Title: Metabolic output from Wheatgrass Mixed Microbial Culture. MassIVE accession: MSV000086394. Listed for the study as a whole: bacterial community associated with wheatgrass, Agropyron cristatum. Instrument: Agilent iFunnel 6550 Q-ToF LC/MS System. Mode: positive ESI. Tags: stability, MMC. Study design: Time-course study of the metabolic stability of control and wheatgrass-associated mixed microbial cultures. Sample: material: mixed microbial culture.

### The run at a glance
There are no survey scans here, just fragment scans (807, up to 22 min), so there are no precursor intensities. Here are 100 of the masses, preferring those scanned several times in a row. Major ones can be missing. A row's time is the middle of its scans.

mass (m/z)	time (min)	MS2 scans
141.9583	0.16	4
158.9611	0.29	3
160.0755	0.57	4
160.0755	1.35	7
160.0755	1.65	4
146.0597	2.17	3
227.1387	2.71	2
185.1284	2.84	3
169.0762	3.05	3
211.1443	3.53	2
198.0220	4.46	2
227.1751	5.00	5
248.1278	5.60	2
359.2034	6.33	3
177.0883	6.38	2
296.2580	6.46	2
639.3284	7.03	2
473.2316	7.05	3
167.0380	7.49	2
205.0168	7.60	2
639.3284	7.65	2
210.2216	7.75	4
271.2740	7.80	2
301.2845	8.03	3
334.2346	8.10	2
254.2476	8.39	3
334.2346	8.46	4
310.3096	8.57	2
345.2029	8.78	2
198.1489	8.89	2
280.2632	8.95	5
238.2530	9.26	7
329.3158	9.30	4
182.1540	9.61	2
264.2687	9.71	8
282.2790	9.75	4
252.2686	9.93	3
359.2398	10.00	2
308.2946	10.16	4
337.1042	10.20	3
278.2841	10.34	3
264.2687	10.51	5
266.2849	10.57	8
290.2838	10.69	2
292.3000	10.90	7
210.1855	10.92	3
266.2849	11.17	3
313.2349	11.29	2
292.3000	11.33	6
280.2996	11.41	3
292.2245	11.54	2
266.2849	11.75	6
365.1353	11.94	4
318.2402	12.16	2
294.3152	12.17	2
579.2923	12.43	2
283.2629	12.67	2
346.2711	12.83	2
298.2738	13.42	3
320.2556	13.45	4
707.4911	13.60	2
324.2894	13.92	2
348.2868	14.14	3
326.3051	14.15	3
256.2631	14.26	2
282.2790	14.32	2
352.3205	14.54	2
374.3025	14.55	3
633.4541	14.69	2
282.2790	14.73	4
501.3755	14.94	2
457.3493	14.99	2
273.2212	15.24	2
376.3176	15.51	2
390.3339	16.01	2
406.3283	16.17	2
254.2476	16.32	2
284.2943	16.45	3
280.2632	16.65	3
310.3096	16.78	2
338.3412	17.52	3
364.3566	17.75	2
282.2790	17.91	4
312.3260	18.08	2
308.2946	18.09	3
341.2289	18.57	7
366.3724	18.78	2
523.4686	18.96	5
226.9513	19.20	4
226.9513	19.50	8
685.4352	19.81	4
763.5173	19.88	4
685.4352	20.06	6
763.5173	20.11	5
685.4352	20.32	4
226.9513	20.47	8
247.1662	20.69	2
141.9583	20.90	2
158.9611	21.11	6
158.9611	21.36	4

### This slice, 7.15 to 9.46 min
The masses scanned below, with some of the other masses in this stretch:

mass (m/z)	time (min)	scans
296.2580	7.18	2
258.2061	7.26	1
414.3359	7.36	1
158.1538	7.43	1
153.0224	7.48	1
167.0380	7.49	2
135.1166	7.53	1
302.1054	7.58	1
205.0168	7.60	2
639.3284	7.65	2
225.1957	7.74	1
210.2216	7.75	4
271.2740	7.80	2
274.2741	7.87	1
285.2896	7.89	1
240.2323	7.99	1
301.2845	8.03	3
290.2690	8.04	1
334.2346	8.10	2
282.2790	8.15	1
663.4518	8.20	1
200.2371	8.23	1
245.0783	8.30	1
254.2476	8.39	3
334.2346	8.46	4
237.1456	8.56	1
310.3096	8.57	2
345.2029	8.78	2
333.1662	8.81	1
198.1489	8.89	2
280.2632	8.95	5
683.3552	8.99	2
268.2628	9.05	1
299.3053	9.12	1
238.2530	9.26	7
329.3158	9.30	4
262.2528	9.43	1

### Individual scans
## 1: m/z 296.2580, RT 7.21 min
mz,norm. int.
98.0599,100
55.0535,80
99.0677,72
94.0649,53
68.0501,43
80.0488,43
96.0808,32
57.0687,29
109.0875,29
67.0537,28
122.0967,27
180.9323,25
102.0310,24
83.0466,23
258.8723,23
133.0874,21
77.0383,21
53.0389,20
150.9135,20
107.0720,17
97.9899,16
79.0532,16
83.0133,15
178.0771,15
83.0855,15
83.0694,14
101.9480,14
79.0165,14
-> Assigned product ions: 98.0599 C5H8NO+, 94.0649 C6H8N+, 68.0501 C4H6N+, 55.0535 C4H7+. Composition C18H34NO2+; not identified further. Confidence 0.91.

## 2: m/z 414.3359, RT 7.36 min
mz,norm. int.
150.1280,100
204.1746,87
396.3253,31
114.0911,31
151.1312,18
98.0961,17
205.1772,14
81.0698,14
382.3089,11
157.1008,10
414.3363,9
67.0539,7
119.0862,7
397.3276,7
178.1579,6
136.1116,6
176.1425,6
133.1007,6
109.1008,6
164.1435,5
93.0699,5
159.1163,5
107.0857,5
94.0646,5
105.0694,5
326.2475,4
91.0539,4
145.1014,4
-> Assigned product ions: 396.3253 C27H42NO+, 204.1746 C14H22N+, 150.1280 C10H16N+. Ion C27H44NO2+, likely [M+H]+ of C27H43NO2; structure open. Confidence 0.77.
Structure candidates for C27H43NO2 [M+H]+, most likely first: CC1CCC2C(C)C3C(CC4C5CC=C6CC(O)CCC6(C)C5CCC43C)[N+]2([O-])C1 (in silico), p=0.10 | Rubijervine, CC1CCC2C(C)C3C(CC4C5CC=C6CC(O)CCC6(C)C5CC(O)C43C)N2C1, p=0.06 | none of these, p=0.84

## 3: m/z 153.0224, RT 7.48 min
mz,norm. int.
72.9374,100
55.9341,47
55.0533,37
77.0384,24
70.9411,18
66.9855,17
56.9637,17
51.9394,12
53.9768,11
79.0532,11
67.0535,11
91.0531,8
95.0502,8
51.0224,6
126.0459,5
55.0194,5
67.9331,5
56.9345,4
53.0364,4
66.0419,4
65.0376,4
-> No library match. No formula scored well. By mass alone: 77.0384 C6H5+, 51.0224 C4H3+.

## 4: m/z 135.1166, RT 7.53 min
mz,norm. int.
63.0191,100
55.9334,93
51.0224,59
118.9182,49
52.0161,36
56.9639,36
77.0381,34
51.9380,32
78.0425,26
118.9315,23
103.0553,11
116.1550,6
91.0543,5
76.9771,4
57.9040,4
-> Assigned ions: 91.0543 C7H7+, 77.0381 C6H5+, 51.0224 C4H3+. Best ion formula, uncertain: C10H15+. Some main peaks are unassigned, so the spectrum may be mixed.

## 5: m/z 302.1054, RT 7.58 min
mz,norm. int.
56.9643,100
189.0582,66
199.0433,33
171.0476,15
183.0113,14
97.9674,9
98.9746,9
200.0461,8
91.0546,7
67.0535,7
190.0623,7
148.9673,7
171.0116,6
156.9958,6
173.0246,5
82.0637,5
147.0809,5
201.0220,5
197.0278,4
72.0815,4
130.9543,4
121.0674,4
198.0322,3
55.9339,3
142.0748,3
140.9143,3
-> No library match. No formula scored well. By mass alone: 91.0546 C7H7+, 67.0535 C5H7+.

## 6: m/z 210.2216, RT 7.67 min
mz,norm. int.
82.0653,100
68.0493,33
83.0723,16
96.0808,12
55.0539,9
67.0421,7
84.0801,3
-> Ion C14H28N+, likely [M+H]+ of C14H27N; structure open. Confidence 0.97.
Structure candidates for C14H27N [M+H]+, most likely first: 5-decyl-2,3-dihydro-1H-pyrrole, CCCCCCCCCCC1=CCCN1, p=0.19 | CCCCCCCCCC1CCN=C1C (in silico), p=0.15 | none of these, p=0.66

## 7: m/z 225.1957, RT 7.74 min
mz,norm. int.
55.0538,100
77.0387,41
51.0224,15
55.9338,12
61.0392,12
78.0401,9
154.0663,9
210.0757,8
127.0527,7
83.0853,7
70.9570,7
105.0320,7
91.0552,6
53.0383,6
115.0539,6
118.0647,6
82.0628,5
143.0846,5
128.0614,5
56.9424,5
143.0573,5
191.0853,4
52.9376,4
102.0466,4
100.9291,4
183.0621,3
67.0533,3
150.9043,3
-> Assigned product ions: 77.0387 C6H5+, 55.0538 C4H7+. Ion C13H25N2O+, likely [M+H]+ of C13H24N2O; structure open. Confidence 0.96.
Structure candidates for C13H24N2O [M+H]+, most likely first: Dicyclohexylurea, O=C(NC1CCCCC1)NC1CCCCC1, p=0.35 | none of these, p=0.65

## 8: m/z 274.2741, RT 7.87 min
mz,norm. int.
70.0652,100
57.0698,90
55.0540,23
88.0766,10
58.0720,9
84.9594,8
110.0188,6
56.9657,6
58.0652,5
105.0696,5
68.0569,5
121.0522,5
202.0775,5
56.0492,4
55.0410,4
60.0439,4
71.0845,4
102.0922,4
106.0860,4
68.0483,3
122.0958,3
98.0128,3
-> C16H35NO2, [M+H]+: Lauryldiethanolamine or an isomer (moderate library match). CCCCCCCCCCCCN(CCO)CCO The spectrum does not place double bonds or branches.

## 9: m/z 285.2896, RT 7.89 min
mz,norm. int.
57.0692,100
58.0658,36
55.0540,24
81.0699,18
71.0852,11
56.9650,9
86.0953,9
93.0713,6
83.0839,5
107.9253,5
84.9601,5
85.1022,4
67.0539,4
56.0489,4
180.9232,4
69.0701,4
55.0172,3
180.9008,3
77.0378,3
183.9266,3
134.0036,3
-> Assigned product ions: 86.0953 C5H12N+, 81.0699 C6H9+, 71.0852 C5H11+, 58.0658 C3H8N+, 57.0692 C4H9+, 55.0540 C4H7+. Ion C17H37N2O+, likely [M+H]+ of C17H36N2O; structure open. Confidence 0.93. Class: Fatty Acyls.
Structure candidates for C17H36N2O [M+H]+, most likely first: N-[3-(Dimethylamino)propyl]dodecanamide, CCCCCCCCCCCC(=O)NCCCN(C)C, p=0.20 | none of these, p=0.80

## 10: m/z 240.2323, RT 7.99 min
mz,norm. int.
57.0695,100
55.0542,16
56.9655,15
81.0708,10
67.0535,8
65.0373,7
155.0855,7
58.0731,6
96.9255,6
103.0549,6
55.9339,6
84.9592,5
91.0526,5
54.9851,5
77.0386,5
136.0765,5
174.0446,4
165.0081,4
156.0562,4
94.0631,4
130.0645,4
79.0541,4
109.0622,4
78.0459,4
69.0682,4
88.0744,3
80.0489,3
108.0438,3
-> Fragments: 77.0386 C6H5+, 67.0535 C5H7+, 57.0695 C4H9+, 55.0542 C4H7+. Composition C15H30NO+; not identified further. Confidence 0.92.

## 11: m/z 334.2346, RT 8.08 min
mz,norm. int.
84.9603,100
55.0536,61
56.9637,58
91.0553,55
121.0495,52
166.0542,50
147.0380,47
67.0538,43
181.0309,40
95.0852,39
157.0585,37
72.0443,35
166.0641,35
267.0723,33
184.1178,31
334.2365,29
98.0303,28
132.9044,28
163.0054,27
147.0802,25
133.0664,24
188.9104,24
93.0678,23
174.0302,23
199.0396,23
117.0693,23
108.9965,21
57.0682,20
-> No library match. No formula scored well. By mass alone: 121.0495 C4H9O4+, 95.0852 C7H11+, 72.0443 C3H6NO+, 67.0538 C5H7+, 55.0536 C4H7+.

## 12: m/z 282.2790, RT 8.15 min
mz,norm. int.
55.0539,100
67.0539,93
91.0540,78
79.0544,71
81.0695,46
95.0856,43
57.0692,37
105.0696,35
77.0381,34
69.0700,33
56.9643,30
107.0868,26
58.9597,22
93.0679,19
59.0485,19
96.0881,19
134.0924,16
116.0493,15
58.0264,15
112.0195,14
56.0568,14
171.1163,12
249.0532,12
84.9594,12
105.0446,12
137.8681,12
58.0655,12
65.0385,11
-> Composition C18H36NO+; not identified further. Confidence 0.99.

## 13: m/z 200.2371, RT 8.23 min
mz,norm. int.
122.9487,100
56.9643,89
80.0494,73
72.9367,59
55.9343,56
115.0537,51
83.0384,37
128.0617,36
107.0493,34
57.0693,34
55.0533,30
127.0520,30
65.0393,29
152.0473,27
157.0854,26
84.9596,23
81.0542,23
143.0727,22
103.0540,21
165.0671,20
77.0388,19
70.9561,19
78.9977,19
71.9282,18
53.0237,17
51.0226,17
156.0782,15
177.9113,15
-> Best ion formula, uncertain: C13H30N+. Some main peaks are unassigned, so the spectrum may be mixed.

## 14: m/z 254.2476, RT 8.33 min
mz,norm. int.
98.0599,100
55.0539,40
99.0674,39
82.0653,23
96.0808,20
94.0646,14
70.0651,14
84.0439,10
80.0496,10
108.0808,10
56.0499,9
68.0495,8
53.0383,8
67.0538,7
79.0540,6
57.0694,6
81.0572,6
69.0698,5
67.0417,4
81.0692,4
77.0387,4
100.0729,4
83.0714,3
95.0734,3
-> Fragment formulas: 98.0599 C5H8NO+, 82.0653 C5H8N+, 55.0539 C4H7+. Best ion formula, uncertain: C16H32NO+. Confidence 0.85.

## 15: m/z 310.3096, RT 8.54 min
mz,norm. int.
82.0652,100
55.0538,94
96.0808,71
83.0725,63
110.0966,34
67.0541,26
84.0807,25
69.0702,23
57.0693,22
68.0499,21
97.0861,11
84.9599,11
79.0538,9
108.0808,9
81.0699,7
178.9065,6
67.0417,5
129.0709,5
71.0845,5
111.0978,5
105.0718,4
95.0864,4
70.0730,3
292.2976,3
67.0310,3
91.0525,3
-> Assigned ions: 110.0966 C7H12N+, 96.0808 C6H10N+, 82.0652 C5H8N+, 55.0538 C4H7+. Ion C20H40NO+, likely [M+H]+ of C20H39NO; structure open. Confidence 0.92.

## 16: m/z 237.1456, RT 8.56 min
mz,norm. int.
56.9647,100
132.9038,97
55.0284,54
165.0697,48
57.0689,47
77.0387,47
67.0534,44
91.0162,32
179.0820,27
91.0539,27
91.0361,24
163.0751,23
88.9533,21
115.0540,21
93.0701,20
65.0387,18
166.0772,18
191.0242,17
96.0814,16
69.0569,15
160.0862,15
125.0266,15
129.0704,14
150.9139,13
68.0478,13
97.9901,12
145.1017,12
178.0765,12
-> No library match. No formula scored well. By mass alone: 160.0862 C9H10N3+, 67.0534 C5H7+.

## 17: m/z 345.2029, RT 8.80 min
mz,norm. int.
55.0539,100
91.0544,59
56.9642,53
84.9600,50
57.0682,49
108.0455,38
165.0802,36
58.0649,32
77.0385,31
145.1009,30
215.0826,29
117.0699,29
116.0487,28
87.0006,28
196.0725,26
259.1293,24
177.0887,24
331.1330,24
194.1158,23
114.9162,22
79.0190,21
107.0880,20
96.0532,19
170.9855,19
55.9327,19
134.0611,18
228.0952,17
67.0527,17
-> Fragments: 145.1009 C11H13+, 91.0544 C7H7+, 77.0385 C6H5+, 55.0539 C4H7+. Best ion formula, uncertain: C19H30NaO4+. Some main peaks are unassigned, so the spectrum may be mixed.

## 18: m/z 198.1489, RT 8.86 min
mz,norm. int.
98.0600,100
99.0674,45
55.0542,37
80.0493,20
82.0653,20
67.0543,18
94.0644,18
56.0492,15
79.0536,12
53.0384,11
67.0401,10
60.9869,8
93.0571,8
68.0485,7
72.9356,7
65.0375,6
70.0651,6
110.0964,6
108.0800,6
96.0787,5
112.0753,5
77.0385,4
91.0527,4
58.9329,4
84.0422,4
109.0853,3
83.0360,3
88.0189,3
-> Composition C11H20NO2+; not identified further. Confidence 0.99.

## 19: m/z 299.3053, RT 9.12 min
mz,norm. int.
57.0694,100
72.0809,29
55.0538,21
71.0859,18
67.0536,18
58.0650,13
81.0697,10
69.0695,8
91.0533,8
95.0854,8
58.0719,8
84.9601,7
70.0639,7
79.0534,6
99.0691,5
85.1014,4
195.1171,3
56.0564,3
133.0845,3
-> Composition C18H39N2O+; not identified further. Confidence 1.00.

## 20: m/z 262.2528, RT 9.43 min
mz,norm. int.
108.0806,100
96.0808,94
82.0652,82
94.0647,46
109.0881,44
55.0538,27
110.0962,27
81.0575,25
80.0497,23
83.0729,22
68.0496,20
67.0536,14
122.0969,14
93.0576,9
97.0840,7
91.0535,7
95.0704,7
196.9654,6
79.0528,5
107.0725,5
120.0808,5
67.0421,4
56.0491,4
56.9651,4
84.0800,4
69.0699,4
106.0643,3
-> Composition C18H32N+; not identified further. Confidence 0.99.

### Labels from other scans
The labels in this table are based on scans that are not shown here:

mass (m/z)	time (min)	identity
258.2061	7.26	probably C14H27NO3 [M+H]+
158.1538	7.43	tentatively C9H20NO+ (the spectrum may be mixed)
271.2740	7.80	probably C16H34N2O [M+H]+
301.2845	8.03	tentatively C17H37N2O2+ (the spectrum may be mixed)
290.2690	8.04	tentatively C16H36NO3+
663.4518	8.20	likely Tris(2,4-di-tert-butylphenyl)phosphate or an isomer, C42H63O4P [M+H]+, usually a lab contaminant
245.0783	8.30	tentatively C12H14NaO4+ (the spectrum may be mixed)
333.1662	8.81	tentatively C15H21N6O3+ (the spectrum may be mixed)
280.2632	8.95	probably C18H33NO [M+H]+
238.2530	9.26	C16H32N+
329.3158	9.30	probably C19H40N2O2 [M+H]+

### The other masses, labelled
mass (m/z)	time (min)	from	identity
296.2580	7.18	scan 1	C18H34NO2+
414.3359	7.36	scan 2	probably C27H43NO2 [M+H]+
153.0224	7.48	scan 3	not assigned
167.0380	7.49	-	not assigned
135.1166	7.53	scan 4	tentatively C10H15+ (the spectrum may be mixed)
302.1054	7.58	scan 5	not assigned
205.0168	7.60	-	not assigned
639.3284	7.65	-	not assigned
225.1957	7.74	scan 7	probably C13H24N2O [M+H]+
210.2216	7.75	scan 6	probably C14H27N [M+H]+
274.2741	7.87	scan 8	tentatively Lauryldiethanolamine or an isomer, C16H35NO2 [M+H]+, usually a lab contaminant
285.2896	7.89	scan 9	probably C17H36N2O [M+H]+
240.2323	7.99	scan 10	C15H30NO+
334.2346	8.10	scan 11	not assigned
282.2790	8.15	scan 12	C18H36NO+
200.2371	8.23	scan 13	tentatively C13H30N+ (the spectrum may be mixed)
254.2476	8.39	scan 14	tentatively C16H32NO+
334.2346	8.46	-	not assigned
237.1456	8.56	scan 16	not assigned
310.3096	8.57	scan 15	probably C20H39NO [M+H]+
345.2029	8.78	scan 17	tentatively C19H30NaO4+ (the spectrum may be mixed)
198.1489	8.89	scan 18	C11H20NO2+
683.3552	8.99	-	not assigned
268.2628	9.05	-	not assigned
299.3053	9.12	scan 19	C18H39N2O+
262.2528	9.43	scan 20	C18H32N+